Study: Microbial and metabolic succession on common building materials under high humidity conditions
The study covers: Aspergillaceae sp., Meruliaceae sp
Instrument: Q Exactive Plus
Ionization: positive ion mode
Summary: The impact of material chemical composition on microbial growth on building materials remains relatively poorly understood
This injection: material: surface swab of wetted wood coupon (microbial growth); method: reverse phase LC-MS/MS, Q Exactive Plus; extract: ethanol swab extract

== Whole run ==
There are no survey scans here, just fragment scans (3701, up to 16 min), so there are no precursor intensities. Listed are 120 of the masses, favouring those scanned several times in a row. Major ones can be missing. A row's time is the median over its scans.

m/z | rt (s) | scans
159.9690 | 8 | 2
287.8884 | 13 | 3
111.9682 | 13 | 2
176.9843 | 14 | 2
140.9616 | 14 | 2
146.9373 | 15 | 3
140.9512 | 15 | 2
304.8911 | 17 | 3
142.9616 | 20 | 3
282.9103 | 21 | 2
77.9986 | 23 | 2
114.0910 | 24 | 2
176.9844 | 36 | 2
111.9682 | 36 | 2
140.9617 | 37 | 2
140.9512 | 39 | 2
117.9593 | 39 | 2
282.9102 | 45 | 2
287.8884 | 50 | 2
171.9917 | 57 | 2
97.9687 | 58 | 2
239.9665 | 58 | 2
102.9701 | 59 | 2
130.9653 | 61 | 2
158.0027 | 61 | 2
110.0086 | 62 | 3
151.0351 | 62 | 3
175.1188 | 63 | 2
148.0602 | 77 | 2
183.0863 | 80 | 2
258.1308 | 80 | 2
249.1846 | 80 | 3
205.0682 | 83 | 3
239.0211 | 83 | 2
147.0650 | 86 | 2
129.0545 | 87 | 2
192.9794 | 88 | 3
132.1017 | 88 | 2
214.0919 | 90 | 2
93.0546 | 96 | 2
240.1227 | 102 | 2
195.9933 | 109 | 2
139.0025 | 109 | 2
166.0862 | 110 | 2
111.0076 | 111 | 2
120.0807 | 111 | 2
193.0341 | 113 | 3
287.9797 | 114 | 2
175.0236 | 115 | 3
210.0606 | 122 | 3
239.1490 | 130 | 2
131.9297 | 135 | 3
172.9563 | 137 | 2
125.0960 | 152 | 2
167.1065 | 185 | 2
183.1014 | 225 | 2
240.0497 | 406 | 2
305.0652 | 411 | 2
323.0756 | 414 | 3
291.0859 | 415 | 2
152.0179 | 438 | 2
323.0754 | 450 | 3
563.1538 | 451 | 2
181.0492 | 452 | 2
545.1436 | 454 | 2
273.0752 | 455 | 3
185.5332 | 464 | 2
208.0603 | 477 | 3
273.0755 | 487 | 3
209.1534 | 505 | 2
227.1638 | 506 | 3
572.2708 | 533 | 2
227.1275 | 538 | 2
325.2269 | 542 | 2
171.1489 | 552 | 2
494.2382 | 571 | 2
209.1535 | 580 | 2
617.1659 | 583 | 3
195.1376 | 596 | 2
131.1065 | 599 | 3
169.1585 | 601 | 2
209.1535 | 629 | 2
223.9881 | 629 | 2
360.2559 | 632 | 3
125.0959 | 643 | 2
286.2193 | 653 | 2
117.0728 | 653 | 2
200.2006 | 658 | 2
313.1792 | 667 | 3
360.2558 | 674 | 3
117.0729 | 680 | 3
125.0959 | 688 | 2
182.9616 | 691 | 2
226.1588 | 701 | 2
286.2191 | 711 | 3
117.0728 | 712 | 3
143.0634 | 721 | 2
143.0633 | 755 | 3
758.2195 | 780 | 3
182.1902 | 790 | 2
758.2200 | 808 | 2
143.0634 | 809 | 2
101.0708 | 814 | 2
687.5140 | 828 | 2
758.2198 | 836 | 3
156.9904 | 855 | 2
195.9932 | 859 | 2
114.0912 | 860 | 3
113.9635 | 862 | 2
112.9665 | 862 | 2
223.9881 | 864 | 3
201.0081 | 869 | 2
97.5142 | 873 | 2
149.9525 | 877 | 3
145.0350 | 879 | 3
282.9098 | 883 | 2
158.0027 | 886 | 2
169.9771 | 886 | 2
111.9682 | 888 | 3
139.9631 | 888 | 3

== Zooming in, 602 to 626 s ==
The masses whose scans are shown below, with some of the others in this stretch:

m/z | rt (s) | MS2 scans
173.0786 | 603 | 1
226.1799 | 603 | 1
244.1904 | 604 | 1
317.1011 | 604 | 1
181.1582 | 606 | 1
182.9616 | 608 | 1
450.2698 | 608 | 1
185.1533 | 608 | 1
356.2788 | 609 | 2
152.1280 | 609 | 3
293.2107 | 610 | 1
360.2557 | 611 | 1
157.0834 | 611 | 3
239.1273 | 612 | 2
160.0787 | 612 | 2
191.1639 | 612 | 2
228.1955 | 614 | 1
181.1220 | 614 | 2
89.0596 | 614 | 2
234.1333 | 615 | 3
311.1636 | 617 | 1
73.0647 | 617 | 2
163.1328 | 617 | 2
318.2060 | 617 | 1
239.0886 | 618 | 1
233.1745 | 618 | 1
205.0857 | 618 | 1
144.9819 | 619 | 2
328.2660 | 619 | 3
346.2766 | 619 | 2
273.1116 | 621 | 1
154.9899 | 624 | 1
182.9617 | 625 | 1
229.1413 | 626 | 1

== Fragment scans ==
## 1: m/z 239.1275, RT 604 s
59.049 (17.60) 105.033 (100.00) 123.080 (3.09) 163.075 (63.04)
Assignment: Ion C13H19O4+, likely [M+H]+ of C13H18O4; structure open.
Ranked candidates for C13H18O4 [M+H]+:
2-[2-(2-methoxyethoxy)ethoxy]-1-phenylethanone, COCCOCCOCC(=O)c1ccccc1: 14%
1-(2-hydroxypropoxy)propan-2-yl benzoate, CC(O)COCC(C)OC(=O)c1ccccc1: 9%
something else: 77%
Assigned peaks:
59.049: C3H7O+
105.033: C7H5O+
163.075: C10H11O2+ (loss of C3H8O2)

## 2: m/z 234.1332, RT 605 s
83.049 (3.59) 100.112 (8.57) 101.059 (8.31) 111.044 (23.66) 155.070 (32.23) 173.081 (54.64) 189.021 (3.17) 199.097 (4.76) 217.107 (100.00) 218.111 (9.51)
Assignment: Composition C10H20NO5+; not identified further.
Assigned peaks:
101.059: C5H9O2+
111.044: C6H7O2+
155.070: C8H11O3+
173.081: C8H13O4+ (loss of C2H7NO)
199.097: C10H15O4+ (loss of H2O + NH3)
217.107: C10H17O5+ (loss of NH3)

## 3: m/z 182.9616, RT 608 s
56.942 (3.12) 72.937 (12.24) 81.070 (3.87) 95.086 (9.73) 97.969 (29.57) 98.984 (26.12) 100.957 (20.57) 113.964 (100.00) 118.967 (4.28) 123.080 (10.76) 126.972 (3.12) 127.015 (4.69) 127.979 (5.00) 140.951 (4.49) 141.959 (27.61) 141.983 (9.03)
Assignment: Likely inorganic or metal-containing ion.

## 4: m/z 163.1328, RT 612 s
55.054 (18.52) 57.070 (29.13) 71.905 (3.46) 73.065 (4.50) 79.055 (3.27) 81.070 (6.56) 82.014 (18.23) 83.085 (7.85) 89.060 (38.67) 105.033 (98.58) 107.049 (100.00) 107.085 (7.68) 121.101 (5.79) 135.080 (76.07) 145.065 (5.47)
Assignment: Ion C8H19O3+, likely [M+H]+ of C8H18O3; structure open. Much of the strong signal is not assigned to this ion.

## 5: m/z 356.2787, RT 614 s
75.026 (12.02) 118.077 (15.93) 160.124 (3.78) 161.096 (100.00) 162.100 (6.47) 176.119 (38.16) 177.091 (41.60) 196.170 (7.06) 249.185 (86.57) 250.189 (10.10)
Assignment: [M+NH4]+ of C20H34O4; best candidate, uncertain: 1,4-bis(2-tert-butylperoxypropan-2-yl)benzene, CC(C)(C)OOC(C)(C)c1ccc(C(C)(C)OOC(C)(C)C)cc1.
Ranked candidates for C20H34O4 [M+NH4]+:
1,4-bis(2-tert-butylperoxypropan-2-yl)benzene, CC(C)(C)OOC(C)(C)c1ccc(C(C)(C)OOC(C)(C)C)cc1: 57%
something else: 43%
Assigned peaks:
118.077: C9H10+•
161.096: C11H13O+
176.119: C12H16O+•
177.091: C11H13O2+
196.170: C12H22NO+

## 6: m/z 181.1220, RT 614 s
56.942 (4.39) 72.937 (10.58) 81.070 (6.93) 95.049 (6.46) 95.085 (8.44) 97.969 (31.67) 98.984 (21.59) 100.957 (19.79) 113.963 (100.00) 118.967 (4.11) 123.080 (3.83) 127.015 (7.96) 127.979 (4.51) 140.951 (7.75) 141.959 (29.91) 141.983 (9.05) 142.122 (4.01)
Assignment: Composition C11H17O2+; not identified further. A better scan would help confirm this. Much of the strong signal is not assigned to this ion.

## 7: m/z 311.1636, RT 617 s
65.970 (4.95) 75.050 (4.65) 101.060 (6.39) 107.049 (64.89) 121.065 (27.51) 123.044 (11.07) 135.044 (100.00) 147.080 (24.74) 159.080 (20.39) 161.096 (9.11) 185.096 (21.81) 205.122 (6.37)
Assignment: Composition C20H23O3+; not identified further.
Assigned peaks:
101.060: C5H9O2+
107.049: C7H7O+
121.065: C8H9O+
123.044: C7H7O2+
135.044: C8H7O2+
147.080: C10H11O+
159.080: C11H11O+
161.096: C11H13O+
185.096: C13H13O+
205.122: C13H17O2+

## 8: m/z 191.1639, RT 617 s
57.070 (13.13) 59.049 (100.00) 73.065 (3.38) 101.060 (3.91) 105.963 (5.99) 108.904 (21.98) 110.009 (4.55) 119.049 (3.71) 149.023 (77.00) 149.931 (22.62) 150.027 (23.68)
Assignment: Ion C10H23O3+, likely [M+H]+ of C10H22O3; structure open. Much of the strong signal is not assigned to this ion.

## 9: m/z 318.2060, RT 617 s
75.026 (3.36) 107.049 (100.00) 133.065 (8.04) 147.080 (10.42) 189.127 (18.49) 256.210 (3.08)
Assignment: Composition C19H28NO3+; not identified further.
Assigned peaks:
107.049: C7H7O+
133.065: C9H9O+
147.080: C10H11O+
189.127: C13H17O+

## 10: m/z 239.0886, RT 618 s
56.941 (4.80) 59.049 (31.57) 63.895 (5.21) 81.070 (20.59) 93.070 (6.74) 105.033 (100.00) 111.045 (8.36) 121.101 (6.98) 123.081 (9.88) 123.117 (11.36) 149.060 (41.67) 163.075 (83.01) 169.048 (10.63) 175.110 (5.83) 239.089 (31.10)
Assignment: Ion C10H16NaO5+, likely [M+Na]+ of C10H16O5; structure open. This ion alone may not settle the call.
Assigned peaks:
59.049: C3H7O+
81.070: C6H9+
93.070: C7H9+
105.033: C7H5O+
121.101: C9H13+
123.081: C8H11O+
149.060: C9H9O2+
163.075: C10H11O2+
239.089: C10H16NaO5+ (precursor)

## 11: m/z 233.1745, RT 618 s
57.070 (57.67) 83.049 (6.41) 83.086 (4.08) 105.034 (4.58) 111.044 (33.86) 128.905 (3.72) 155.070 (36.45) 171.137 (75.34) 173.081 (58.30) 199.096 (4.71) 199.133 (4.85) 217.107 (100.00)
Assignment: Ion C12H25O4+, likely [M+H]+ of C12H24O4; structure open. Much of the strong signal is not assigned to this ion.

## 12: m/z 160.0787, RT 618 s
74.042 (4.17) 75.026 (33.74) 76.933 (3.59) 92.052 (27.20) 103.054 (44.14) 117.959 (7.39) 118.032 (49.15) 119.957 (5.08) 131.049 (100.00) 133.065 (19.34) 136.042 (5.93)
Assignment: Mass differences fit C3H6 to 118.032.

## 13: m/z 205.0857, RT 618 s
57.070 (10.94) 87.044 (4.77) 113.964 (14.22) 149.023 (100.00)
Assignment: Likely Monobutyl phthalate, CCCCOC(=O)c1ccccc1C(=O)O (C12H14O4, [M+H-H2O]+).
Ranked candidates for C12H14O4 [M+H-H2O]+:
Monobutyl phthalate, CCCCOC(=O)c1ccccc1C(=O)O: 73%
something else: 27%
Assigned peaks:
57.070: C4H9+ (piece *CCCC)
87.044: C4H7O2+
149.023: C8H5O3+ (piece *C(=O)c1ccccc1C(=O)O)

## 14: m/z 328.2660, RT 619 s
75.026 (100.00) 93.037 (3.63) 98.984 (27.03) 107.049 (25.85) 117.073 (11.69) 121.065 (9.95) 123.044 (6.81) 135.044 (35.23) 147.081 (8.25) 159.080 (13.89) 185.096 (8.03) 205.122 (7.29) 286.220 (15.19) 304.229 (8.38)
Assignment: Tentative composition C19H38NOS+. A better scan would help confirm this.
Assigned peaks:
75.026: C3H7S+
107.049: C7H7O+
117.073: C6H13S+
121.065: C8H9O+
286.220: C16H32NOS+ (loss of C3H6)

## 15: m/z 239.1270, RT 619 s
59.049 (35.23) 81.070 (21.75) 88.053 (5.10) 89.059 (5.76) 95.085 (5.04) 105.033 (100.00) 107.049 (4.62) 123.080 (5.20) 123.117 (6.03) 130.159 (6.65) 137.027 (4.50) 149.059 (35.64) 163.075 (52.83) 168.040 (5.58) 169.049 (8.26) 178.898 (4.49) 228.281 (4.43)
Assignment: Tentative composition C13H19O4+.
Assigned peaks:
59.049: C3H7O+
81.070: C6H9+
89.059: C4H9O2+
95.085: C7H11+
105.033: C7H5O+
107.049: C7H7O+
123.080: C8H11O+
123.117: C9H15+
149.059: C9H9O2+ (loss of C4H10O2)
163.075: C10H11O2+ (loss of C3H8O2)
169.049: C8H9O4+ (loss of C5H10)

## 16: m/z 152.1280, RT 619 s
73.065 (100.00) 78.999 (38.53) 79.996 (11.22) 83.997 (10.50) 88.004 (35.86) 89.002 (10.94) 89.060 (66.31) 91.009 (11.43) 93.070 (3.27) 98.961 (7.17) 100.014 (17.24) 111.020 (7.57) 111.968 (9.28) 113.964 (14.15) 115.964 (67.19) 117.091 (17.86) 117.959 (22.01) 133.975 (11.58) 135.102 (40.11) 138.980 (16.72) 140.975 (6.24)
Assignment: [M+NH4]+ of C6H14O3; best candidate, uncertain: 2-(2-Ethoxyethoxy)ethanol, CCOCCOCCO. Much of the strong signal is not assigned to this ion.

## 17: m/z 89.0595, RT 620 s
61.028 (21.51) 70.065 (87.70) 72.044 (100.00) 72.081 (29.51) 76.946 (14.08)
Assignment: Mass differences fit C2H4 to 61.028. Small ions: 61.028 C2H5O2+.

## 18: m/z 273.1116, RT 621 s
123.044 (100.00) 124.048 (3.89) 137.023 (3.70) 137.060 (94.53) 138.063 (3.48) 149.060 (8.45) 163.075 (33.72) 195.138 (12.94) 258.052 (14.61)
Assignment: Composition C16H17O4+; not identified further. Class: Isoflavonoids.
Assigned peaks:
123.044: C7H7O2+
137.060: C8H9O2+
149.060: C9H9O2+
163.075: C10H11O2+

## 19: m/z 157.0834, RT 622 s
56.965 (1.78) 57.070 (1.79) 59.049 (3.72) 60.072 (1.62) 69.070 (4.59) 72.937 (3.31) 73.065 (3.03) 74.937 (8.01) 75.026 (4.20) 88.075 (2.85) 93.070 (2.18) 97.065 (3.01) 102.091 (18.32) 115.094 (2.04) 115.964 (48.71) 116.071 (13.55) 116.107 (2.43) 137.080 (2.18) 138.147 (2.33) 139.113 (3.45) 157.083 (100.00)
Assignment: Tentative composition C6H14NaO3+. A better scan would help confirm this.

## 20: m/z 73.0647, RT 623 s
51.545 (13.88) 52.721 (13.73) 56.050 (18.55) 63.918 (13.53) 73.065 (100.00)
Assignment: Tentative composition C4H9O+. A better scan would help confirm this.

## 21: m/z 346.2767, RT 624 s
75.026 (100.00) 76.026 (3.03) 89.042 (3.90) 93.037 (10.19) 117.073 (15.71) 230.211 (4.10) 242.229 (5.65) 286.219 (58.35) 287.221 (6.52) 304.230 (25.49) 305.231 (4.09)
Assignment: Tentative composition C19H40NO2S+. This ion alone may not settle the call.
Assigned peaks:
75.026: C3H7S+
93.037: C3H9OS+
117.073: C6H13S+
230.211: C13H28NO2+
286.219: C16H32NOS+ (loss of C3H8O)
304.230: C16H34NO2S+ (loss of C3H6)

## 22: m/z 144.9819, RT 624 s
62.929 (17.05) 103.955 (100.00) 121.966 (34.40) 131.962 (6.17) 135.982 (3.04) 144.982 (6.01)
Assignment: Likely inorganic or metal-containing ion.

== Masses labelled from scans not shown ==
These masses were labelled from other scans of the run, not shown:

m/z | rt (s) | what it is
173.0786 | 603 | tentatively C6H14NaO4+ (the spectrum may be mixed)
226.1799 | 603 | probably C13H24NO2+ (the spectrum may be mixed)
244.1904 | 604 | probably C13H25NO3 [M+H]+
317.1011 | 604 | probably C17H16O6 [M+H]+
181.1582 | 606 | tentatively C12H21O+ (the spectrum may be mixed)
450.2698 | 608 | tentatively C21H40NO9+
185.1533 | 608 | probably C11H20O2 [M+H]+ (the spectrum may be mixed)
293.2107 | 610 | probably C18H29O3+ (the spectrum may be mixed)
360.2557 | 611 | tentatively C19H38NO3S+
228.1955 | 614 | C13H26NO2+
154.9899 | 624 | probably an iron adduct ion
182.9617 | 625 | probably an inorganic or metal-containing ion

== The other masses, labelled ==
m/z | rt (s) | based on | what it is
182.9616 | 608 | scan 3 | probably an inorganic or metal-containing ion
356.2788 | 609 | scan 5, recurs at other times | tentatively 1,4-bis(2-tert-butylperoxypropan-2-yl)benzene, C20H34O4 [M+NH4]+, usually a lab contaminant (perhaps background, or a peak's tail)
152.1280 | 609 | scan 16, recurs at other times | tentatively 2-(2-Ethoxyethoxy)ethanol, C6H14O3 [M+NH4]+ (the spectrum may be mixed), usually a lab contaminant (perhaps background, or a peak's tail)
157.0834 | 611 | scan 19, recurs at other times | tentatively C6H14NaO3+ (perhaps background, or a peak's tail)
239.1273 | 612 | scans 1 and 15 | probably C13H18O4 [M+H]+
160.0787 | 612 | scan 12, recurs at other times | unlabelled (perhaps background, or a peak's tail)
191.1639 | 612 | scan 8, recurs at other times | probably C10H22O3 [M+H]+ (the spectrum may be mixed) (perhaps background, or a peak's tail)
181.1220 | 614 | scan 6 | probably C11H17O2+ (the spectrum may be mixed)
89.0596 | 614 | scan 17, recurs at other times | unlabelled (perhaps background, or a peak's tail)
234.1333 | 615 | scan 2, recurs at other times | C10H20NO5+ (perhaps background, or a peak's tail)
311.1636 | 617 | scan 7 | C20H23O3+
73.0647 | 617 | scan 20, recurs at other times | tentatively C4H9O+ (perhaps background, or a peak's tail)
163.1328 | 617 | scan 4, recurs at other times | probably C8H18O3 [M+H]+ (the spectrum may be mixed) (perhaps background, or a peak's tail)
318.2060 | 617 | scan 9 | C19H28NO3+
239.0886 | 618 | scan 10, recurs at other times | probably C10H16O5 [M+Na]+ (perhaps background, or a peak's tail)
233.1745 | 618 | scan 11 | probably C12H24O4 [M+H]+ (the spectrum may be mixed)
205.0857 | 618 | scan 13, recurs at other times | likely Monobutyl phthalate, C12H14O4 [M+H-H2O]+, usually a lab contaminant (perhaps background, or a peak's tail)
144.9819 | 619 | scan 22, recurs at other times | probably an inorganic or metal-containing ion (perhaps background, or a peak's tail)
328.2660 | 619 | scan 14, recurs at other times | tentatively C19H38NOS+ (perhaps background, or a peak's tail)
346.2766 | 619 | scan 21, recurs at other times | tentatively C19H40NO2S+ (perhaps background, or a peak's tail)
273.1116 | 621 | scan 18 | C16H17O4+
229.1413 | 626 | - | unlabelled